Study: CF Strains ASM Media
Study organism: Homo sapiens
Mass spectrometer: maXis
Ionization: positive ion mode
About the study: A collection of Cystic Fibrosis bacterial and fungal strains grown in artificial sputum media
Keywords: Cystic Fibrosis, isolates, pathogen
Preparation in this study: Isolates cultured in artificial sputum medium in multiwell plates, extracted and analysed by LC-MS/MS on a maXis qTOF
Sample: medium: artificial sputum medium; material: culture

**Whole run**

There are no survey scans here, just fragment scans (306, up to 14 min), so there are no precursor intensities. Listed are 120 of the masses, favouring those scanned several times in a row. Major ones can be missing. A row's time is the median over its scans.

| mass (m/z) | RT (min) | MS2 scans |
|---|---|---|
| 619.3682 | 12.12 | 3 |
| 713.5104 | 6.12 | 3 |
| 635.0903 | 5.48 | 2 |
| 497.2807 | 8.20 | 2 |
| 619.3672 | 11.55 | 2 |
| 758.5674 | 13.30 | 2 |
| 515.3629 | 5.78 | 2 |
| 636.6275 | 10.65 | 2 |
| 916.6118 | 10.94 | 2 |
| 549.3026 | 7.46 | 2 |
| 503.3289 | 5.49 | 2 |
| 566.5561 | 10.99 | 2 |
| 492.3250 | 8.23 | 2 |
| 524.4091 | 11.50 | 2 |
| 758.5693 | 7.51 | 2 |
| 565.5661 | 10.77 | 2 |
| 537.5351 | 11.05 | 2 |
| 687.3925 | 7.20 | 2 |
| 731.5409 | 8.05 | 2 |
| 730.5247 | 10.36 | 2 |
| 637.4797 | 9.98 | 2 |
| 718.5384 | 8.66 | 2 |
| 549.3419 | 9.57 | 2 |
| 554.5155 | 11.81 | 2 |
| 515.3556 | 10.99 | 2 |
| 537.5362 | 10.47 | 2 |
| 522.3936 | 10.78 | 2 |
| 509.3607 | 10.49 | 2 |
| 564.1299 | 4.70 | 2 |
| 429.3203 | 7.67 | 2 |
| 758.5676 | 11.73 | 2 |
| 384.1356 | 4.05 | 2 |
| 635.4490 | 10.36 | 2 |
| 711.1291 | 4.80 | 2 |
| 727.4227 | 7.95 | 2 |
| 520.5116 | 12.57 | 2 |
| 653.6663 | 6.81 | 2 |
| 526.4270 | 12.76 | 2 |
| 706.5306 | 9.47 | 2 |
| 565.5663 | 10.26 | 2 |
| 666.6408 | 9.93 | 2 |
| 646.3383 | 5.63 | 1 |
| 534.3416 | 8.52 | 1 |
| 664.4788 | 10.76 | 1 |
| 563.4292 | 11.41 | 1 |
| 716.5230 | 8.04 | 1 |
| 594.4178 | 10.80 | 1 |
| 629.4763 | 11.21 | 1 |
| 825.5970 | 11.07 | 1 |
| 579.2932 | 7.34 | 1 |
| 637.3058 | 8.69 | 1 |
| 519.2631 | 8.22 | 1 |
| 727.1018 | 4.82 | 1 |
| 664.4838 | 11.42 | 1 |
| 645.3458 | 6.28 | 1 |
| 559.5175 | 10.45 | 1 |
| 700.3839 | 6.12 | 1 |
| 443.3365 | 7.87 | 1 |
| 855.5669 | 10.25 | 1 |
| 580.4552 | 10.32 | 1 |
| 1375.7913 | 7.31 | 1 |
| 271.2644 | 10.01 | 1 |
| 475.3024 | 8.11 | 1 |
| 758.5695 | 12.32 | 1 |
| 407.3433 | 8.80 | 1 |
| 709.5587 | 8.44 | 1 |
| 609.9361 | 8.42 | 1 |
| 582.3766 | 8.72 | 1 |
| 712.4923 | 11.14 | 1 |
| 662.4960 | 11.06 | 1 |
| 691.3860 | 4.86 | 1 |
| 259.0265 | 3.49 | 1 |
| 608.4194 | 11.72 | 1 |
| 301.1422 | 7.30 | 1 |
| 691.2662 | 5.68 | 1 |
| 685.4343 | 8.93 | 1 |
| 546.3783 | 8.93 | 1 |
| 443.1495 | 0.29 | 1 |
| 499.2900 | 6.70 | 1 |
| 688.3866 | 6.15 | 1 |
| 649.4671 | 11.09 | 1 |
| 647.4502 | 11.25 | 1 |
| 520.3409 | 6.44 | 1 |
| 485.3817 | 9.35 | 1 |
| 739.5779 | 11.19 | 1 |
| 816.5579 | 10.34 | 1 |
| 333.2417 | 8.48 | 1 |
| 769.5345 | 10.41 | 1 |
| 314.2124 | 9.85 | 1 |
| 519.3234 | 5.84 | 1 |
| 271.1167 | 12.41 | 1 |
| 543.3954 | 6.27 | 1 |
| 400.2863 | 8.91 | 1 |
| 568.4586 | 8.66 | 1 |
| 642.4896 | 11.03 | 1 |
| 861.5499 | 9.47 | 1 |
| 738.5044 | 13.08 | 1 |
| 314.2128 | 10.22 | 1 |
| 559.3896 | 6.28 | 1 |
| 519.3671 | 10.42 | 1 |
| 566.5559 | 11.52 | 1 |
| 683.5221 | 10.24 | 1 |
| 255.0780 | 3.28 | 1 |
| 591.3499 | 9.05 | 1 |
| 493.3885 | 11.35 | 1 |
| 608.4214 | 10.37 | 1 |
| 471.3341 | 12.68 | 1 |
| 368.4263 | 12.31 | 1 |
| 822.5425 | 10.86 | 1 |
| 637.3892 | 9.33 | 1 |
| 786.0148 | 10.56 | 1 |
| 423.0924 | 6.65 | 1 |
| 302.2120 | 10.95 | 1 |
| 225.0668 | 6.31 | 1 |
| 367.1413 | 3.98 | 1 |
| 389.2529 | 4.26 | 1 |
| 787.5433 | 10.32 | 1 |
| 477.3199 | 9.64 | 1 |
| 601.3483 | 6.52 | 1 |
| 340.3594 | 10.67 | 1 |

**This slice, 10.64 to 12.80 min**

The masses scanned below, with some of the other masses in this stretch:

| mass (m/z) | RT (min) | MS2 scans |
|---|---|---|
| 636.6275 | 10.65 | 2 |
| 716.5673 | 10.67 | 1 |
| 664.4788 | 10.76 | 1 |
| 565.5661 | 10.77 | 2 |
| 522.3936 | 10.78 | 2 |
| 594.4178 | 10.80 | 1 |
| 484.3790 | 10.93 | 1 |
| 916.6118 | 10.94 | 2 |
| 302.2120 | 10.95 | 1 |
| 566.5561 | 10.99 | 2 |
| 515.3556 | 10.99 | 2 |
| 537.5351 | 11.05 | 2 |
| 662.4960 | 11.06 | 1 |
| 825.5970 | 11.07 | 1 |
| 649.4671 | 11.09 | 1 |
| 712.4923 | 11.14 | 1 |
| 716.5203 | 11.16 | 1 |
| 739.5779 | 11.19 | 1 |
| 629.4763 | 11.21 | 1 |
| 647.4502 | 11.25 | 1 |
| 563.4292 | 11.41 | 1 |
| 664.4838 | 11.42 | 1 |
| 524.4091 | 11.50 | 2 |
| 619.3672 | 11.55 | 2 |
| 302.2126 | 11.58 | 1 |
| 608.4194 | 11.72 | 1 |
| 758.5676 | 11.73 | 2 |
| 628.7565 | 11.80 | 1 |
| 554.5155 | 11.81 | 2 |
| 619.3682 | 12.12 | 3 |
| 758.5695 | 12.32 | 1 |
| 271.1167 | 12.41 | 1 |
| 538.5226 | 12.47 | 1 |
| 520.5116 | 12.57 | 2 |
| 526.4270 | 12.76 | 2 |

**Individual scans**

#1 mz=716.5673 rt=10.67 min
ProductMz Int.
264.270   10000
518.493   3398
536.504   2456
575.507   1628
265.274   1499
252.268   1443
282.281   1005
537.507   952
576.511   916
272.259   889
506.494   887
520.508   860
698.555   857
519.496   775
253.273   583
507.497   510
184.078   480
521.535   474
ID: Tentative: HexCer 34:1;O3 (C40H77NO9, [M+H]+). Only the total of carbons and double bonds is known. Class: hexosylceramide.
Assigned peaks: 252.268 C17H34N+; 264.270 C18H34N+; 272.259 C16H34NO2+; 282.281 C18H36NO+; 506.494 C33H64NO2+; 520.508 C34H66NO2+ (loss of C6H12O7); 536.504 C34H66NO3+ (loss of C6H12O6)

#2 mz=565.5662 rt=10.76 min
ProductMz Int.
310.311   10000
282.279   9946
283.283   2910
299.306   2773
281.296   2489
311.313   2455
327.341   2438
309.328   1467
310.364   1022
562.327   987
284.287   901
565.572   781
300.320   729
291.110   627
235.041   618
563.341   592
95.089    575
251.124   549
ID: Ion formula probably C36H73N2O2+.
Chance of each structure for C36H72N2O2 [M+H]+: N-[2-(hexadecanoylamino)ethyl]octadecanamide, CCCCCCCCCCCCCCCCCC(=O)NCCNC(=O)CCCCCCCCCCCCCCC (0.20); N-[4-(hexadecanoylamino)butyl]hexadecanamide, CCCCCCCCCCCCCCCC(=O)NCCCCNC(=O)CCCCCCCCCCCCCCC (0.11); other (0.69)
Assigned peaks: 281.296 C18H37N2+; 282.279 C18H36NO+; 299.306 C18H39N2O+; 309.328 C20H41N2+; 310.311 C20H40NO+; 565.572 precursor

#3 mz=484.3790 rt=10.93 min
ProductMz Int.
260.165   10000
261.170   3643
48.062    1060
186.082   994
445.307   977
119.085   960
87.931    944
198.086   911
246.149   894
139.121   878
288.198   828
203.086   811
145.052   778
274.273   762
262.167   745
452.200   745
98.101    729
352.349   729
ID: Ion formula probably C31H50NO3+.
Assigned peaks: 119.085 C9H11+; 203.086 C16H11+; 246.149 C15H20NO2+; 260.165 C16H22NO2+; 274.273 C16H36NO2+; 288.198 C18H26NO2+ (loss of C13H24O)

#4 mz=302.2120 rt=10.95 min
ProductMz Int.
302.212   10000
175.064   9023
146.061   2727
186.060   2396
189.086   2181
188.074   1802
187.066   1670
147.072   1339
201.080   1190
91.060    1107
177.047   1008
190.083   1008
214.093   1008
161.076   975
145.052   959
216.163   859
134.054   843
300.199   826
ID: Ion C19H28NO2+, likely [M+H]+ of C19H27NO2; structure open.

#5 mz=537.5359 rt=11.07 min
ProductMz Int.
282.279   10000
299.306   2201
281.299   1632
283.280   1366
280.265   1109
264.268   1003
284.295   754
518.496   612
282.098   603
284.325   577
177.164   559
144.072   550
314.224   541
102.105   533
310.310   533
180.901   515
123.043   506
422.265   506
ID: Ion C34H69N2O2+, likely [M+H]+ of C34H68N2O2; structure open. Class: Fatty Acyls.
Chance of each structure for C34H68N2O2 [M+H]+: N-[2-(hexadecanoylamino)ethyl]hexadecanamide, CCCCCCCCCCCCCCCC(=O)NCCNC(=O)CCCCCCCCCCCCCCC (0.38); 2-hexyl-N-[2-(2-hexyldecanoylamino)ethyl]decanamide, CCCCCCCCC(CCCCCC)C(=O)NCCNC(=O)C(CCCCCC)CCCCCCCC (0.04); other (0.58)
Assigned peaks: 123.043 C7H7O2+; 177.164 C13H21+; 264.268 C18H34N+; 280.265 C18H34NO+; 282.279 C18H36NO+; 284.295 C18H38NO+; 299.306 C18H39N2O+; 310.310 C20H40NO+

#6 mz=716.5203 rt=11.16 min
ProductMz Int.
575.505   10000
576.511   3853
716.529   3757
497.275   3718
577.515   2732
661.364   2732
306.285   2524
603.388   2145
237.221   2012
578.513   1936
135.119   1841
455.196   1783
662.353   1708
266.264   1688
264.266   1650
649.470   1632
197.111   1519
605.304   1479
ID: Fragments are those of a phosphatidylethanolamine. Mass fits PE 34:2, C39H74NO8P, as [M+H]+.
Assigned peaks: 237.221 C16H29O+; 264.266 C18H34N+; 575.505 C37H67O4+ (loss of C2H8NO4P); 578.513 C36H68NO4+ (loss of C3H7O4P); 716.529 precursor

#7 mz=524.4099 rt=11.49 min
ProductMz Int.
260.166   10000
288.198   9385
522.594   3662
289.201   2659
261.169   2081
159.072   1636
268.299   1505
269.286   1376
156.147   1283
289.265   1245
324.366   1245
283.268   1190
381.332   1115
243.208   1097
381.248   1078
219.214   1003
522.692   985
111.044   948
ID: Ion formula probably C34H54NO3+. A better scan would help confirm this.
Assigned peaks: 111.044 C6H7O2+; 260.166 C16H22NO2+; 268.299 C18H38N+; 288.198 C18H26NO2+

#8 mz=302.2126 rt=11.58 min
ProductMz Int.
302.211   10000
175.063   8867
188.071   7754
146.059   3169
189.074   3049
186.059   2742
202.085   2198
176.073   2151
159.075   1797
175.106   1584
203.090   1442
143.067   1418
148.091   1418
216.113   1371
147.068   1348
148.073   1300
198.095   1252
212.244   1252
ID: Composition C19H28NO2+; not identified further.

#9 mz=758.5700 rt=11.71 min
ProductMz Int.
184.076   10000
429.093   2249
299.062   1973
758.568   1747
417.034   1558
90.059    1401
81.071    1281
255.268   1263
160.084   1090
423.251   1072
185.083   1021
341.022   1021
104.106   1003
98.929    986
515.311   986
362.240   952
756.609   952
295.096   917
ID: Ion C42H81NO8P+, likely [M+H]+ of C42H80NO8P; structure open. Class: Glycerophospholipids.
Assigned peaks: 81.071 C6H9+; 184.076 C12H10NO+; 255.268 C17H35O+; 423.251 C20H40O7P+; 515.311 C27H48O7P+; 758.568 precursor

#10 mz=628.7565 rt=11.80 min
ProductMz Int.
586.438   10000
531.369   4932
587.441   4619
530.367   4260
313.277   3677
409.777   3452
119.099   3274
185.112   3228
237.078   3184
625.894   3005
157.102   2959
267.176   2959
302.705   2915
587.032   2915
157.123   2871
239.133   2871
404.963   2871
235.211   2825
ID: By mass alone: 157.123 C9H17O2+, 157.102 C12H13+. Formula: undetermined. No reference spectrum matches.

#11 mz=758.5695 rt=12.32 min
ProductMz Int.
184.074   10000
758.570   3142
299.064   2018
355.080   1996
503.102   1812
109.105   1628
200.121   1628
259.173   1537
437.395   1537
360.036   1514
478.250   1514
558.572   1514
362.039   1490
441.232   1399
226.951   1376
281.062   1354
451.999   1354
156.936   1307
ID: [M+H]+ of PC 34:2, C42H80NO8P (rule-based lipid annotation).

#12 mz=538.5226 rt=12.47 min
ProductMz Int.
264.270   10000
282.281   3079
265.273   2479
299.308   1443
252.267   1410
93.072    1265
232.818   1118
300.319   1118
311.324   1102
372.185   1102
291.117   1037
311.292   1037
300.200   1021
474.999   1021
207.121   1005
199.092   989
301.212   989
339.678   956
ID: Lipid: Cer 18:1;O2/16:0 (C34H67NO3, [M+H]+).
Assigned peaks: 252.267 C17H34N+; 264.270 C18H34N+; 282.281 C18H36NO+; 311.292 C20H39O2+

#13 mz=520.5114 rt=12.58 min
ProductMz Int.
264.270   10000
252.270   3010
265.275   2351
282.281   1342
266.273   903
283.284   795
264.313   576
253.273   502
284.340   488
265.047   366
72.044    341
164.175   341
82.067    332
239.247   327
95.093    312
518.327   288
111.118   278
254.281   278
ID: Cer 18:1;O2/16:0, C34H67NO3, [M+H-H2O]+; ceramide by its class-specific fragments.
Assigned peaks: 252.270 C17H34N+; 264.270 C18H34N+; 282.281 C18H36NO+

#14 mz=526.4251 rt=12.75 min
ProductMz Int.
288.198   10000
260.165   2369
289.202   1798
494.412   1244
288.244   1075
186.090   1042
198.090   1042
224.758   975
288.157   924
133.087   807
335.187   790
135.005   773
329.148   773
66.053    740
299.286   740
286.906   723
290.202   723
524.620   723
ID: Ion formula probably C34H56NO3+.

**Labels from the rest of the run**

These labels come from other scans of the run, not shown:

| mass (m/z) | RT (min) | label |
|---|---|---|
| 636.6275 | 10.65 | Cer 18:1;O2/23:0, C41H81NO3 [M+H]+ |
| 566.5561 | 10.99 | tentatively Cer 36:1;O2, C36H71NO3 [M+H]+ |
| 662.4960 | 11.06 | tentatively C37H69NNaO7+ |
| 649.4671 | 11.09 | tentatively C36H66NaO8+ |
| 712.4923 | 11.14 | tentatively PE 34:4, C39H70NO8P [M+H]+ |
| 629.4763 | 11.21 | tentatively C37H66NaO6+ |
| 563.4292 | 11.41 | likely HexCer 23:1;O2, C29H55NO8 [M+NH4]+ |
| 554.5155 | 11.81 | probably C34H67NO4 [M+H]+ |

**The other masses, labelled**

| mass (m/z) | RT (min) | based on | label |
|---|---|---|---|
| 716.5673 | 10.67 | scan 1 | tentatively HexCer 34:1;O3 or an isomer, C40H77NO9 [M+H]+ |
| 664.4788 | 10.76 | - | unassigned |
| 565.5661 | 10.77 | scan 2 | tentatively C36H73N2O2+ |
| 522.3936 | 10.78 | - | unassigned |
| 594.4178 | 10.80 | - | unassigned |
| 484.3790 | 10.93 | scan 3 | tentatively C31H50NO3+ |
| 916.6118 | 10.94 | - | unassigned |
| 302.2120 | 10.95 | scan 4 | probably C19H27NO2 [M+H]+ |
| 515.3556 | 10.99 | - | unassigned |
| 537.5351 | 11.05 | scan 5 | probably C34H68N2O2 [M+H]+ |
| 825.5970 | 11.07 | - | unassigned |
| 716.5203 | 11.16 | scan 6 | PE 34:2, C39H74NO8P [M+H]+ |
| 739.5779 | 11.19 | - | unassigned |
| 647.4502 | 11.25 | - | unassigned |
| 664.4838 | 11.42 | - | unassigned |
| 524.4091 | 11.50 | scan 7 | tentatively C34H54NO3+ |
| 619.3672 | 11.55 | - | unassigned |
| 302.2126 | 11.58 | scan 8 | probably C19H28NO2+ |
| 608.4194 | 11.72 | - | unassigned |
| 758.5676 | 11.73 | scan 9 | probably C42H80NO8P [M+H]+ |
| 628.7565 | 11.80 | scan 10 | unassigned |
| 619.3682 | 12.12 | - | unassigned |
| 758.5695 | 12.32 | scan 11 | PC 34:2, C42H80NO8P [M+H]+ |
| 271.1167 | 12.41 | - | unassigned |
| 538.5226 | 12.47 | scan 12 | Cer 18:1;O2/16:0, C34H67NO3 [M+H]+ |
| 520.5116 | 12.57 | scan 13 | Cer 18:1;O2/16:0, C34H67NO3 [M+H-H2O]+ |
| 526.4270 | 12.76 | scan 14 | tentatively C34H56NO3+ |